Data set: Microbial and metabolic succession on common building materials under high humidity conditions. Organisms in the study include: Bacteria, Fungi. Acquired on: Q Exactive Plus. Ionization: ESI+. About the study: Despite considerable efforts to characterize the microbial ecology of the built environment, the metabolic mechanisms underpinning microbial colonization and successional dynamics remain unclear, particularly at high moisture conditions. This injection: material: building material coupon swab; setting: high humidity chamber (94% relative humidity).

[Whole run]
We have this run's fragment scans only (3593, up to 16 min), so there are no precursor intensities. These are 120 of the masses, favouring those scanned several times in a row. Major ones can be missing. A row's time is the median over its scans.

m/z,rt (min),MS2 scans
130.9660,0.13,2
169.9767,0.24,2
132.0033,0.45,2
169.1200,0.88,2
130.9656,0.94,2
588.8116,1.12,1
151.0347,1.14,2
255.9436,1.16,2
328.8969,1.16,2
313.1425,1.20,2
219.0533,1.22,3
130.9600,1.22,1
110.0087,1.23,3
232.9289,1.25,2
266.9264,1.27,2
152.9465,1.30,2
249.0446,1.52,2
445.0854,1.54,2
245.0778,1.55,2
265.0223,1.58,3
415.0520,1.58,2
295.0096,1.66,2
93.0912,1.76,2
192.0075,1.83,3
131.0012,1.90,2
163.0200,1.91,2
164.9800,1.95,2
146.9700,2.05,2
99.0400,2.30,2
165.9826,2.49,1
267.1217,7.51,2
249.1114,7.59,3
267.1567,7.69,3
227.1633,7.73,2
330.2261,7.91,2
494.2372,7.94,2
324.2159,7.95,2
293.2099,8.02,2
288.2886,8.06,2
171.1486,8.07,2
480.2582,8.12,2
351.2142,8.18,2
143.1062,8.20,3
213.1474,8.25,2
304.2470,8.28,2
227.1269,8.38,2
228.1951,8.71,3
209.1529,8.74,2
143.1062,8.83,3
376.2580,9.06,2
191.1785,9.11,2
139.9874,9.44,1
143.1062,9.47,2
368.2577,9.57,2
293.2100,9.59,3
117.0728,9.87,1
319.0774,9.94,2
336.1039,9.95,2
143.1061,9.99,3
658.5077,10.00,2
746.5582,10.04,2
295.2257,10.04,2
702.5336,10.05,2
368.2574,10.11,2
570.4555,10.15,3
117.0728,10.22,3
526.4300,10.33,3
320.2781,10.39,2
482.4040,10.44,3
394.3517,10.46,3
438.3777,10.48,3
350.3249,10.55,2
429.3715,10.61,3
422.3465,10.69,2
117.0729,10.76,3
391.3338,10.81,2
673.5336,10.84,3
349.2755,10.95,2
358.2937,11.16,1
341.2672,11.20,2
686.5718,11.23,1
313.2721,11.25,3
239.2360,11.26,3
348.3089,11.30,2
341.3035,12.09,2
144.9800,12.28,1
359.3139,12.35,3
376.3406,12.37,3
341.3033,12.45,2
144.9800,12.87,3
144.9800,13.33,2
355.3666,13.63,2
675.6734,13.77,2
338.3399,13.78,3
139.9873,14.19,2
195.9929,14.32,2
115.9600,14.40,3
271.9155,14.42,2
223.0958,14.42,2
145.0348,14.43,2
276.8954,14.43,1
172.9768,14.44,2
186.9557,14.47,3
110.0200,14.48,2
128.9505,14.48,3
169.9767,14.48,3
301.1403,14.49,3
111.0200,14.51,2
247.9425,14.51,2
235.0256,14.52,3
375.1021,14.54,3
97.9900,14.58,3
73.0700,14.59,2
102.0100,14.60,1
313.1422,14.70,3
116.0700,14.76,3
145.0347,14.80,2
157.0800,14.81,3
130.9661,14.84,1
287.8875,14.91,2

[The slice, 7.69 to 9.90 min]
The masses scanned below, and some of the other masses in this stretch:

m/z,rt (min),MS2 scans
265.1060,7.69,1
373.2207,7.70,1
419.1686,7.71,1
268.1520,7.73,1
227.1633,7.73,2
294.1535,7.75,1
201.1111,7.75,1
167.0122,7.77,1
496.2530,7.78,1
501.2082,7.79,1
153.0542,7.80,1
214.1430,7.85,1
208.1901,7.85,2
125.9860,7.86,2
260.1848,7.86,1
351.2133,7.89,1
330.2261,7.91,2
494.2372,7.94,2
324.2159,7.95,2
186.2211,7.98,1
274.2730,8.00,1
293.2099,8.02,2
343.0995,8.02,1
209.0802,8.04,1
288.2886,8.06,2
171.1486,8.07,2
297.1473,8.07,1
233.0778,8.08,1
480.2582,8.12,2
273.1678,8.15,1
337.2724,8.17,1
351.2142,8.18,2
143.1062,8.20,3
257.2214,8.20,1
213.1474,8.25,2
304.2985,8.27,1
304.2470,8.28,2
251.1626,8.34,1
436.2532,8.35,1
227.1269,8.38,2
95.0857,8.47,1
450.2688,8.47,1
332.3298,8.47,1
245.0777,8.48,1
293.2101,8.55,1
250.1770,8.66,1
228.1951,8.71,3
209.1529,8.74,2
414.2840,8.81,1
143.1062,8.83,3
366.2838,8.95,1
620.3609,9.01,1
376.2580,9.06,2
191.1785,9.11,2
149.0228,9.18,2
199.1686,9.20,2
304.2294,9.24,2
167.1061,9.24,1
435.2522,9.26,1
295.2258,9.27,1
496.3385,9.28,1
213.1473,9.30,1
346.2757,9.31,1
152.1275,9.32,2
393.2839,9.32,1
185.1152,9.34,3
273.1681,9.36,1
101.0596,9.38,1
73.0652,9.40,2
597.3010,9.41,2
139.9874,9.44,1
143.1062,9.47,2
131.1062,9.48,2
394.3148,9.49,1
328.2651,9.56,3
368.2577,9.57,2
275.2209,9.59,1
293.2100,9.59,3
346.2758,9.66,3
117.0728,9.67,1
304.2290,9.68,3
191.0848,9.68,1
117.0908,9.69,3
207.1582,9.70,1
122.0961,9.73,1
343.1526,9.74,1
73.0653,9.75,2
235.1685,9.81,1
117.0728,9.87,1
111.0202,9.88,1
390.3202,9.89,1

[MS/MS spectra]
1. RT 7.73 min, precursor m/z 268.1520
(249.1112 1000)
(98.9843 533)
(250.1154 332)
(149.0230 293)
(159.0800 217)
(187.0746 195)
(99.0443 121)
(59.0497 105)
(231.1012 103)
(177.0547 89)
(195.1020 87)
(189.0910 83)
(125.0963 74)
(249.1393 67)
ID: Low-mass fragments fit 59.0497 C3H7O+.

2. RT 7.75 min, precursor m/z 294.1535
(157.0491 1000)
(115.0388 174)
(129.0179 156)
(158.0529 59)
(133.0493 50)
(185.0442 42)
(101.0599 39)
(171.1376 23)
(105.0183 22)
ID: [M+NH4]+ of C12H20O7, probably Triethyl citrate, CCOC(=O)CC(O)(CC(=O)OCC)C(=O)OCC. Likely class: Carboxylic acids and derivatives.
Fragment ions:
- m/z 157.0491 C7H9O4+
- m/z 133.0493 C5H9O4+
- m/z 129.0179 C5H5O4+
- m/z 115.0388 C5H7O3+
Ranked candidates for C12H20O7 [M+NH4]+:
- Triethyl citrate, CCOC(=O)CC(O)(CC(=O)OCC)C(=O)OCC, p=87%
- other, p=13%

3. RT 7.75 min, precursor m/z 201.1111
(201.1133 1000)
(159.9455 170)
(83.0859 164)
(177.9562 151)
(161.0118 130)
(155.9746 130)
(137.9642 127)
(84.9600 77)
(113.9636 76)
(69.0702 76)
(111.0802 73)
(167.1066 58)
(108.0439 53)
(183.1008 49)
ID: Composition C10H17O4+; not identified further. This scan alone may not settle the call.

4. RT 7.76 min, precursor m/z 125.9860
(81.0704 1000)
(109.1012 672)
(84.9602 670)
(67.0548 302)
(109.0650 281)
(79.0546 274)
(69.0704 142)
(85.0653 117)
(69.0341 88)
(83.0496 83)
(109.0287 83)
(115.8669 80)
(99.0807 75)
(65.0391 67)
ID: Likely calcium adduct ion: CaC3H4NO2+. This scan alone may not settle the call.

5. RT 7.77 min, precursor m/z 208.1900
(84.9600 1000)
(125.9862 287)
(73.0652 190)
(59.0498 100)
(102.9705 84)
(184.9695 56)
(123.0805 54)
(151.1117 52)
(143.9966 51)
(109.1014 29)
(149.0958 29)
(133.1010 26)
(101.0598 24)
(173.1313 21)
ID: Ion formula probably C10H26NO3+. This scan alone may not settle the call. Some main peaks are unassigned, so the spectrum may be mixed.

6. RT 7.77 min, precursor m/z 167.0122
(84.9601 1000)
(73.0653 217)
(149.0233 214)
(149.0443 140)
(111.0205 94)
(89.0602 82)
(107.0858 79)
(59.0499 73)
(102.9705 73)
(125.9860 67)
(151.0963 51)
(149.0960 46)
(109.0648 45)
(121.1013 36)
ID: Reads as inorganic or metal-containing ion. This scan alone may not settle the call.

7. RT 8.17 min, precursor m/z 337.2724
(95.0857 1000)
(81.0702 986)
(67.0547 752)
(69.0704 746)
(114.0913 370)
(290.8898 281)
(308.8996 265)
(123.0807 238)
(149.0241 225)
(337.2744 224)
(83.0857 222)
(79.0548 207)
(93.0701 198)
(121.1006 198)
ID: Probably MG 18:2, C21H38O4, as [M+H-H2O]+.
Fragment ions:
- m/z 337.2744 C21H37O3+ precursor
- m/z 123.0807 C8H11O+
- m/z 121.1006 C9H13+
- m/z 95.0857 C7H11+
- m/z 93.0701 C7H9+
- m/z 83.0857 C6H11+
- m/z 81.0702 C6H9+
- m/z 79.0548 C6H7+
- m/z 69.0704 C5H9+
- m/z 67.0547 C5H7+

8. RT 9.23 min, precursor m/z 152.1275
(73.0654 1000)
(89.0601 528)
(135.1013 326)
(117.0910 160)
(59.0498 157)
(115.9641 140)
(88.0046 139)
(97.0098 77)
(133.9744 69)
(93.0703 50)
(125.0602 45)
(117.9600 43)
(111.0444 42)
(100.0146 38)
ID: Tentatively 2-(2-Ethoxyethoxy)ethanol, CCOCCOCCO (C6H14O3, [M+NH4]+). Likely class: Organooxygen compounds.
Fragment ions:
- m/z 135.1013 C6H15O3+ loss of NH3
- m/z 117.0910 C6H13O2+ loss of H2O + NH3
- m/z 89.0601 C4H9O2+
- m/z 73.0654 C4H9O+
- m/z 59.0498 C3H7O+
Ranked candidates for C6H14O3 [M+NH4]+:
- 2-(2-Ethoxyethoxy)ethanol, CCOCCOCCO, p=65%
- other, p=35%

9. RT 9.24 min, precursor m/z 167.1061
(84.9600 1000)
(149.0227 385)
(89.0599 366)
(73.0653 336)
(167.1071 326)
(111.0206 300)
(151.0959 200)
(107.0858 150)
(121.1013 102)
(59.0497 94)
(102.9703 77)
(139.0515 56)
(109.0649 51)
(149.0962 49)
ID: Ion C10H15O2+, likely [M+H]+ of C10H14O2; structure open. Some main peaks are unassigned, so the spectrum may be mixed.

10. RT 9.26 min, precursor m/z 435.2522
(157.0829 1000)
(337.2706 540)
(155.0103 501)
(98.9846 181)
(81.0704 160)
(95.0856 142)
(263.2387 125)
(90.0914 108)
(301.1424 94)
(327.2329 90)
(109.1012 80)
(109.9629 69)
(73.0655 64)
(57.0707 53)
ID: Ion formula probably C21H40O7P+. Another ion of the same compound would help confirm this.
Fragment ions:
- m/z 337.2706 C21H37O3+ loss of H3PO4
- m/z 301.1424 C11H26O7P+
- m/z 263.2387 C18H31O+
- m/z 155.0103 C3H8O5P+
- m/z 109.1012 C8H13+
- m/z 98.9846 H4O4P+
- m/z 95.0856 C7H11+
- m/z 81.0704 C6H9+
- m/z 73.0655 C4H9O+
- m/z 57.0707 C4H9+

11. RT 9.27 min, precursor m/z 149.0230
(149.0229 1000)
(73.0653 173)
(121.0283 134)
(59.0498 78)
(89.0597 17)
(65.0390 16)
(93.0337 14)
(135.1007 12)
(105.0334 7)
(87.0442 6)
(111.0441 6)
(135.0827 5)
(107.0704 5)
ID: Ion formula probably C8H5O3+.

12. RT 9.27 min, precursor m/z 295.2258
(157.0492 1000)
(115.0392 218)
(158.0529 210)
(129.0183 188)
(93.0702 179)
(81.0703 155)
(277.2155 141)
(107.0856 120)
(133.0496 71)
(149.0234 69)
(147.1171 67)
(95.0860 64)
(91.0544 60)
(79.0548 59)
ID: Composition C18H31O3+; not identified further. This scan alone may not settle the call. Some main peaks are unassigned, so the spectrum may be mixed.

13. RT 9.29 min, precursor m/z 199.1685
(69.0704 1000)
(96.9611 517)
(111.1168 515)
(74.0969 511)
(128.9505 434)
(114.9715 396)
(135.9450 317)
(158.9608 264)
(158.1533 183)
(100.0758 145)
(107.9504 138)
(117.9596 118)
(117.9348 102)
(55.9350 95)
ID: Ion C12H23O2+, likely [M+H]+ of C12H22O2; structure open. Some main peaks are unassigned, so the spectrum may be mixed.

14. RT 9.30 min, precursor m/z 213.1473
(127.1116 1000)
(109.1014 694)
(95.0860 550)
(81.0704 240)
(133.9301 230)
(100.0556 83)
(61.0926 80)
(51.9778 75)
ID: Ion C12H21O3+, likely [M+H]+ of C12H20O3; structure open.
Fragment ions:
- m/z 127.1116 C8H15O+ loss of C4H6O2
- m/z 109.1014 C8H13+
- m/z 95.0860 C7H11+
- m/z 81.0704 C6H9+

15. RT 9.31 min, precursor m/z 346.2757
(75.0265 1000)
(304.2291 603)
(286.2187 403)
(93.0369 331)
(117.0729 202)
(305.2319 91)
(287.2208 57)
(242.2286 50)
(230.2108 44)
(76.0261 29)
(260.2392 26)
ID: Mass differences fit C3H6 to 304.2291. Formula candidates: C19H40NO2S+ 0.18.

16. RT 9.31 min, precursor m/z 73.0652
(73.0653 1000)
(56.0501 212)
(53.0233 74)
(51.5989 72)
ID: Composition C4H9O+; not identified further. This scan alone may not settle the call.

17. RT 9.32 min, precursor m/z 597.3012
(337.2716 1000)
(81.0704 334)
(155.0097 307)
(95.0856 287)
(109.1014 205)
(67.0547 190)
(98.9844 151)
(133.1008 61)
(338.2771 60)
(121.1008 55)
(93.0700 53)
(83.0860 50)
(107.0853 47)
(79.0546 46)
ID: Probably LPI 18:2, C27H49O12P, as [M+H]+.
Fragment ions:
- m/z 337.2716 C21H37O3+
- m/z 155.0097 C3H8O5P+
- m/z 133.1008 C10H13+
- m/z 121.1008 C9H13+
- m/z 109.1014 C8H13+
- m/z 107.0853 C8H11+
- m/z 98.9844 H4O4P+
- m/z 95.0856 C7H11+
- m/z 93.0700 C7H9+
- m/z 83.0860 C6H11+
- m/z 81.0704 C6H9+
- m/z 79.0546 C6H7+
- m/z 67.0547 C5H7+

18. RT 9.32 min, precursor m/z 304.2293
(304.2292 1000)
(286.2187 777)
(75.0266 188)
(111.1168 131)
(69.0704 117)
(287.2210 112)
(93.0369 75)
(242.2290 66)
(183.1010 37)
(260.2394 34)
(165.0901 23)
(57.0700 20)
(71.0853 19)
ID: Mass differences fit H2O to 286.2187. Formula candidates: C16H34NO2S+ 0.52. Top candidate: [M+H]+ of C16H33NO2S. If C16H34NO2S+: assigned ions: 286.2187 C16H32NOS+, 260.2394 C15H34NS+, 111.1168 C8H15+, 93.0369 C3H9OS+, 75.0266 C3H7S+, 69.0704 C5H9+.

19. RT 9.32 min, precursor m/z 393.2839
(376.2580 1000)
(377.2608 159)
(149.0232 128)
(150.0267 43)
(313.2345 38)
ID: Ion formula probably C21H37N4O3+.
Fragment ions:
- m/z 376.2580 C21H34N3O3+ loss of NH3
- m/z 149.0232 C8H5O3+
Ranked candidates for C21H33N3O3 [M+NH4]+:
- CC(C)(C)C(=O)Nc1cc(NC(=O)C(C)(C)C)cc(NC(=O)C(C)(C)C)c1, p=25%
- other, p=75%

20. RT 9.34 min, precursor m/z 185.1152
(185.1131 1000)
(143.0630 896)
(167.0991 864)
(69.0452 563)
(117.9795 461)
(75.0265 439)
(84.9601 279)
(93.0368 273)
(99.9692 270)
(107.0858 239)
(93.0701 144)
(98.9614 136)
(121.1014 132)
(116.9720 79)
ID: Not annotated.

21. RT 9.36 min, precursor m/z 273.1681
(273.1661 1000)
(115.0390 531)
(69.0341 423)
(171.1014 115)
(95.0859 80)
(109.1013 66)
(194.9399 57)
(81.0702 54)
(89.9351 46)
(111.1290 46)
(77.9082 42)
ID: Formula candidates: C14H25O5+ 0.70. Top candidate: [M+H]+ of C14H24O5. If C14H25O5+: fragments: 171.1014 C9H15O3+, 115.0390 C5H7O3+, 109.1013 C8H13+, 95.0859 C7H11+, 81.0702 C6H9+, 69.0341 C4H5O+.

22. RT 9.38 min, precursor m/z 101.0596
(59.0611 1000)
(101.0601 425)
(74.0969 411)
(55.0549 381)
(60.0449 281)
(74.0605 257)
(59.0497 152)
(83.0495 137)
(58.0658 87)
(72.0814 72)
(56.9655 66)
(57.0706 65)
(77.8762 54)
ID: Composition C5H9O2+; not identified further. Some main peaks are unassigned, so the spectrum may be mixed.

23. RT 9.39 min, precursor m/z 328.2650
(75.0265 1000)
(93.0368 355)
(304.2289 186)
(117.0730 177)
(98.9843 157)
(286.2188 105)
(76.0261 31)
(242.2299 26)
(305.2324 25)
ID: Ion formula probably C22H34NO+. May be an in-source fragment. Some main peaks are unassigned, so the spectrum may be mixed.

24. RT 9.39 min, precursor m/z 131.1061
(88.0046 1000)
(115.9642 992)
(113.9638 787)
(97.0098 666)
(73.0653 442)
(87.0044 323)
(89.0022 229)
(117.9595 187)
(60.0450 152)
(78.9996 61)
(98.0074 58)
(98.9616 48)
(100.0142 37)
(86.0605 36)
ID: Ion C7H15O2+, likely [M+H]+ of C7H14O2; structure open. Some main peaks are unassigned, so the spectrum may be mixed.

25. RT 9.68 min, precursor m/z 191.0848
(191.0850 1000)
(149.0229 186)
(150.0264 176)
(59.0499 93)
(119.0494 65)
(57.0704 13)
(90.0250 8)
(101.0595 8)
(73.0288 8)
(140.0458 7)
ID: Low-mass fragments fit 59.0499 C3H7O+, 57.0704 C4H9+.

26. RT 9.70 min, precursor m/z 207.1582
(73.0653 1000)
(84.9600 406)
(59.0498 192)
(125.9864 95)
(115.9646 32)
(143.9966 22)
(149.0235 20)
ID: Ion C10H23O4+, likely [M+H]+ of C10H22O4; structure open. Likely class: Organooxygen compounds. This scan alone may not settle the call.
Fragment ions:
- m/z 73.0653 C4H9O+
- m/z 59.0498 C3H7O+
Ranked candidates for C10H22O4 [M+H]+:
- COCC(C)OCC(C)OCC(C)O, p=39%
- 2-[2-(2-methoxypropoxy)propoxy]propan-1-ol, COC(C)COC(C)COC(C)CO, p=9%
- 2-[1-(1-methoxypropan-2-yloxy)propan-2-yloxy]propan-1-ol, COCC(C)OCC(C)OC(C)CO, p=3%
- 1-[1-(2-methoxypropoxy)propan-2-yloxy]propan-2-ol, COC(C)COCC(C)OCC(C)O, p=3%
- other, p=46%

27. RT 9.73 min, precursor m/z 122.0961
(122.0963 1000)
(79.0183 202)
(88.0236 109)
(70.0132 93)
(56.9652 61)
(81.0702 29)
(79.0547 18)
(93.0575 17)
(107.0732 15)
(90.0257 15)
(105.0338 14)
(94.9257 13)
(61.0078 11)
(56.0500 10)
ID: Composition C8H12N+; not identified further.

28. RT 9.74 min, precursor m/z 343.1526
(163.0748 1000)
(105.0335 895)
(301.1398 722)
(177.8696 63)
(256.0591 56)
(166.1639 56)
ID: Tentatively Di(propylene glycol) dibenzoate, CC(COCC(C)OC(=O)c1ccccc1)OC(=O)c1ccccc1 (C20H22O5, [M+H]+). Likely class: Benzene and substituted derivatives.
Fragment ions:
- m/z 163.0748 C10H11O2+
- m/z 105.0335 C7H5O+
Ranked candidates for C20H22O5 [M+H]+:
- Di(propylene glycol) dibenzoate, CC(COCC(C)OC(=O)c1ccccc1)OC(=O)c1ccccc1, p=58%
- 2-(2-benzoyloxypropoxy)propyl benzoate, CC(COC(=O)c1ccccc1)OCC(C)OC(=O)c1ccccc1, p=11%
- 3-(3-benzoyloxypropoxy)propyl benzoate, O=C(OCCCOCCCOC(=O)c1ccccc1)c1ccccc1, p=10%
- 2-(1-benzoyloxypropan-2-yloxy)propyl benzoate, CC(COC(=O)c1ccccc1)OC(C)COC(=O)c1ccccc1, p=9%
- other, p=12%

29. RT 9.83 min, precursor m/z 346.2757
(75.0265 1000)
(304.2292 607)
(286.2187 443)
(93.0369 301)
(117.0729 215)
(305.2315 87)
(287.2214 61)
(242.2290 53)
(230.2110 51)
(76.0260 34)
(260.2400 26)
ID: Mass differences fit C3H6 to 304.2292. Formula candidates: C19H40NO2S+ 0.17.

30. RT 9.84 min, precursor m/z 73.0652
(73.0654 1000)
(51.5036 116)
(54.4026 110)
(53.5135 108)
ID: Ion formula probably C4H9O+. This scan alone may not settle the call.

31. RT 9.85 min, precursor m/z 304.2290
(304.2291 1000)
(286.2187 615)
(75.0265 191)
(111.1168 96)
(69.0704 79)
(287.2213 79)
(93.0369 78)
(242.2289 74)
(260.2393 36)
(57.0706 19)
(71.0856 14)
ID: Mass differences fit H2O to 286.2187. Low-mass fragments fit 111.1168 C8H15+, 69.0704 C5H9+. Formula candidates: C16H34NO2S+ 0.49.

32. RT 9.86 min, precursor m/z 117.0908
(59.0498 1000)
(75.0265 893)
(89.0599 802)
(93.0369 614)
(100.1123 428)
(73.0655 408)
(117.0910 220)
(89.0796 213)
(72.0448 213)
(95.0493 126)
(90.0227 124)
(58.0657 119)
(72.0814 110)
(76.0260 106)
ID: Ion formula probably C6H13O2+. May be an in-source fragment. Some main peaks are unassigned, so the spectrum may be mixed.

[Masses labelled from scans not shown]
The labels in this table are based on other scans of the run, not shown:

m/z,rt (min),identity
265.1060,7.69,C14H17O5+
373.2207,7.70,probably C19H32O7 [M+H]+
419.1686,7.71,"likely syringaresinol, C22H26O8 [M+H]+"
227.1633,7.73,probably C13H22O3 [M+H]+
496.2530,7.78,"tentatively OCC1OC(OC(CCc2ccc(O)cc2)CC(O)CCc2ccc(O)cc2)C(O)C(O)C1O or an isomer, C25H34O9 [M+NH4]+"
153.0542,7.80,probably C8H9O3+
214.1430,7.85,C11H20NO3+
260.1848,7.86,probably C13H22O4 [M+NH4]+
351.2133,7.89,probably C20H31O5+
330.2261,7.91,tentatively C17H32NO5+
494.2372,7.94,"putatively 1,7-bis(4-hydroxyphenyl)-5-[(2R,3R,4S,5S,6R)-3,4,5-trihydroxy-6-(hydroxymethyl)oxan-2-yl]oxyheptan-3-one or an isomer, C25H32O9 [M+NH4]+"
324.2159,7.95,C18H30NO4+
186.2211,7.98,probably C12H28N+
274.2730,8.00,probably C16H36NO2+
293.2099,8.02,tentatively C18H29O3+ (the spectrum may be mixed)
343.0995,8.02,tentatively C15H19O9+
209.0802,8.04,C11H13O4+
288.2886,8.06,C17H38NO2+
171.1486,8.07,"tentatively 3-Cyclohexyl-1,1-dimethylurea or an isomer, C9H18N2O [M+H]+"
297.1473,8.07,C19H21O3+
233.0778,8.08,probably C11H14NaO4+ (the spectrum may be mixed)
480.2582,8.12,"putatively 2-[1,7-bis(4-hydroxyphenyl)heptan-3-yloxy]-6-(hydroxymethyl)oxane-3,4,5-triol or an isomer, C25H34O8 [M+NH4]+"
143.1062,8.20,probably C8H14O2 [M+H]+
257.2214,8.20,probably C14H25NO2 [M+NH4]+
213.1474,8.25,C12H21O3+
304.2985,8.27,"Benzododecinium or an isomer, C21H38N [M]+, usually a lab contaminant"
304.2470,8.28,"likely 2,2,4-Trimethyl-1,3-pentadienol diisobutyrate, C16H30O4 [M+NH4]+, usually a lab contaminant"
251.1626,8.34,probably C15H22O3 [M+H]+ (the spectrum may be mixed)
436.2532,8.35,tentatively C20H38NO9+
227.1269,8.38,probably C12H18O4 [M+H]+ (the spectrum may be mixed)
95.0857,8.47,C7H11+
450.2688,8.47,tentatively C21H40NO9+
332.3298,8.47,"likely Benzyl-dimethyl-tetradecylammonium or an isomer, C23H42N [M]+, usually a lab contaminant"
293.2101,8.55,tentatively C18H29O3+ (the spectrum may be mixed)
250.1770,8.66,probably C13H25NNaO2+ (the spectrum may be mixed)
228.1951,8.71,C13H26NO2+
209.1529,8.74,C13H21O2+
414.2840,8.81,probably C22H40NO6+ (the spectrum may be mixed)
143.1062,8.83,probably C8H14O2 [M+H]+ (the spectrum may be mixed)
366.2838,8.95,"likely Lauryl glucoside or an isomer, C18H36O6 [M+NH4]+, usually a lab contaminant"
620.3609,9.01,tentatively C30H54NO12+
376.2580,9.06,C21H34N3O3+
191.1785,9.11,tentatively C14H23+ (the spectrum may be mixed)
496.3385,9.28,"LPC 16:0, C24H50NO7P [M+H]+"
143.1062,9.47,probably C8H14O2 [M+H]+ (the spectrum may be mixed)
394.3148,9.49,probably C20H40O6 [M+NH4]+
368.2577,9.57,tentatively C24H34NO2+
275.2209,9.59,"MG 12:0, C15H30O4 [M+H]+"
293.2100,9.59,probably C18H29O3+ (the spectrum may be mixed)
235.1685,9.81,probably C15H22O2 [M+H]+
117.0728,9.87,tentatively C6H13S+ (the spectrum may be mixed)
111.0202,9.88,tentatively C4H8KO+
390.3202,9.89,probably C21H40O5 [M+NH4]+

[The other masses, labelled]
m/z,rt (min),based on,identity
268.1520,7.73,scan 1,unknown
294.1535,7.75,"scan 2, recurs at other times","likely Triethyl citrate, C12H20O7 [M+NH4]+, usually a lab contaminant (perhaps background, or a peak's tail)"
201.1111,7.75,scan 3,probably C10H17O4+
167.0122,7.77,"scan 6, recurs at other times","probably an inorganic or metal-containing ion (perhaps background, or a peak's tail)"
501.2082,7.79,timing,probably [M+Na]+ of the molecule that gives 496.2530 (C25H34O9)
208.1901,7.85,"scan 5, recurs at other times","tentatively C10H26NO3+ (the spectrum may be mixed) (perhaps background, or a peak's tail)"
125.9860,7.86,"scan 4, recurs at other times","probably a calcium adduct ion (perhaps background, or a peak's tail)"
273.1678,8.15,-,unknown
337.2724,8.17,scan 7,"likely MG 18:2, C21H38O4 [M+H-H2O]+"
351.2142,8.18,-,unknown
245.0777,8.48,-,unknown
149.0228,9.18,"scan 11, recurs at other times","tentatively C8H5O3+ (perhaps background, or a peak's tail)"
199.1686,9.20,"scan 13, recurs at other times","probably C12H22O2 [M+H]+ (the spectrum may be mixed) (perhaps background, or a peak's tail)"
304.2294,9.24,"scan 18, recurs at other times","unknown (perhaps background, or a peak's tail)"
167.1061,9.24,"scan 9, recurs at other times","probably C10H14O2 [M+H]+ (the spectrum may be mixed) (perhaps background, or a peak's tail)"
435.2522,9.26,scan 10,tentatively C21H40O7P+
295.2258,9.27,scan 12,probably C18H31O3+ (the spectrum may be mixed)
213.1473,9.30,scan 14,probably C12H20O3 [M+H]+
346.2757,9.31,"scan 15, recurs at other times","unknown (perhaps background, or a peak's tail)"
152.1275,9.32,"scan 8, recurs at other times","tentatively 2-(2-Ethoxyethoxy)ethanol, C6H14O3 [M+NH4]+, usually a lab contaminant (perhaps background, or a peak's tail)"
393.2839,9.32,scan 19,tentatively C21H37N4O3+
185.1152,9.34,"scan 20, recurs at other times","unknown (perhaps background, or a peak's tail)"
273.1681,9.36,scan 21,unknown
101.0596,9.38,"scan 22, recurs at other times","probably C5H9O2+ (the spectrum may be mixed) (perhaps background, or a peak's tail)"
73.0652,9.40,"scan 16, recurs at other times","probably C4H9O+ (perhaps background, or a peak's tail)"
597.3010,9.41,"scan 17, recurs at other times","likely LPI 18:2, C27H49O12P [M+H]+ (perhaps background, or a peak's tail)"
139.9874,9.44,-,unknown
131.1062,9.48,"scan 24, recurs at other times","probably C7H14O2 [M+H]+ (the spectrum may be mixed) (perhaps background, or a peak's tail)"
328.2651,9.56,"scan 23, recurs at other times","tentatively C22H34NO+ (the spectrum may be mixed) (perhaps background, or a peak's tail)"
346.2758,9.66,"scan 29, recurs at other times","unknown (perhaps background, or a peak's tail)"
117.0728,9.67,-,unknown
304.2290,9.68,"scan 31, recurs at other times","unknown (perhaps background, or a peak's tail)"
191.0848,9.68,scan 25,unknown
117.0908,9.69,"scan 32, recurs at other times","tentatively C6H13O2+ (the spectrum may be mixed) (perhaps background, or a peak's tail)"
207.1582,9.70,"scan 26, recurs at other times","probably C10H22O4 [M+H]+ (perhaps background, or a peak's tail)"
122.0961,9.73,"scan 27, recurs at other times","probably C8H12N+ (perhaps background, or a peak's tail)"
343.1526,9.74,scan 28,"tentatively Di(propylene glycol) dibenzoate, C20H22O5 [M+H]+, usually a lab contaminant"
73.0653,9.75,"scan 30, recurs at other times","tentatively C4H9O+ (perhaps background, or a peak's tail)"

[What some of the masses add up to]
- At 7.78 min, 2 masses probably come from one molecule, tentatively OCC1OC(OC(CCc2ccc(O)cc2)CC(O)CCc2ccc(O)cc2)C(O)C(O)C1O or an isomer (C25H34O9): 496.2530 [M+NH4]+ and 501.2082 [M+Na]+.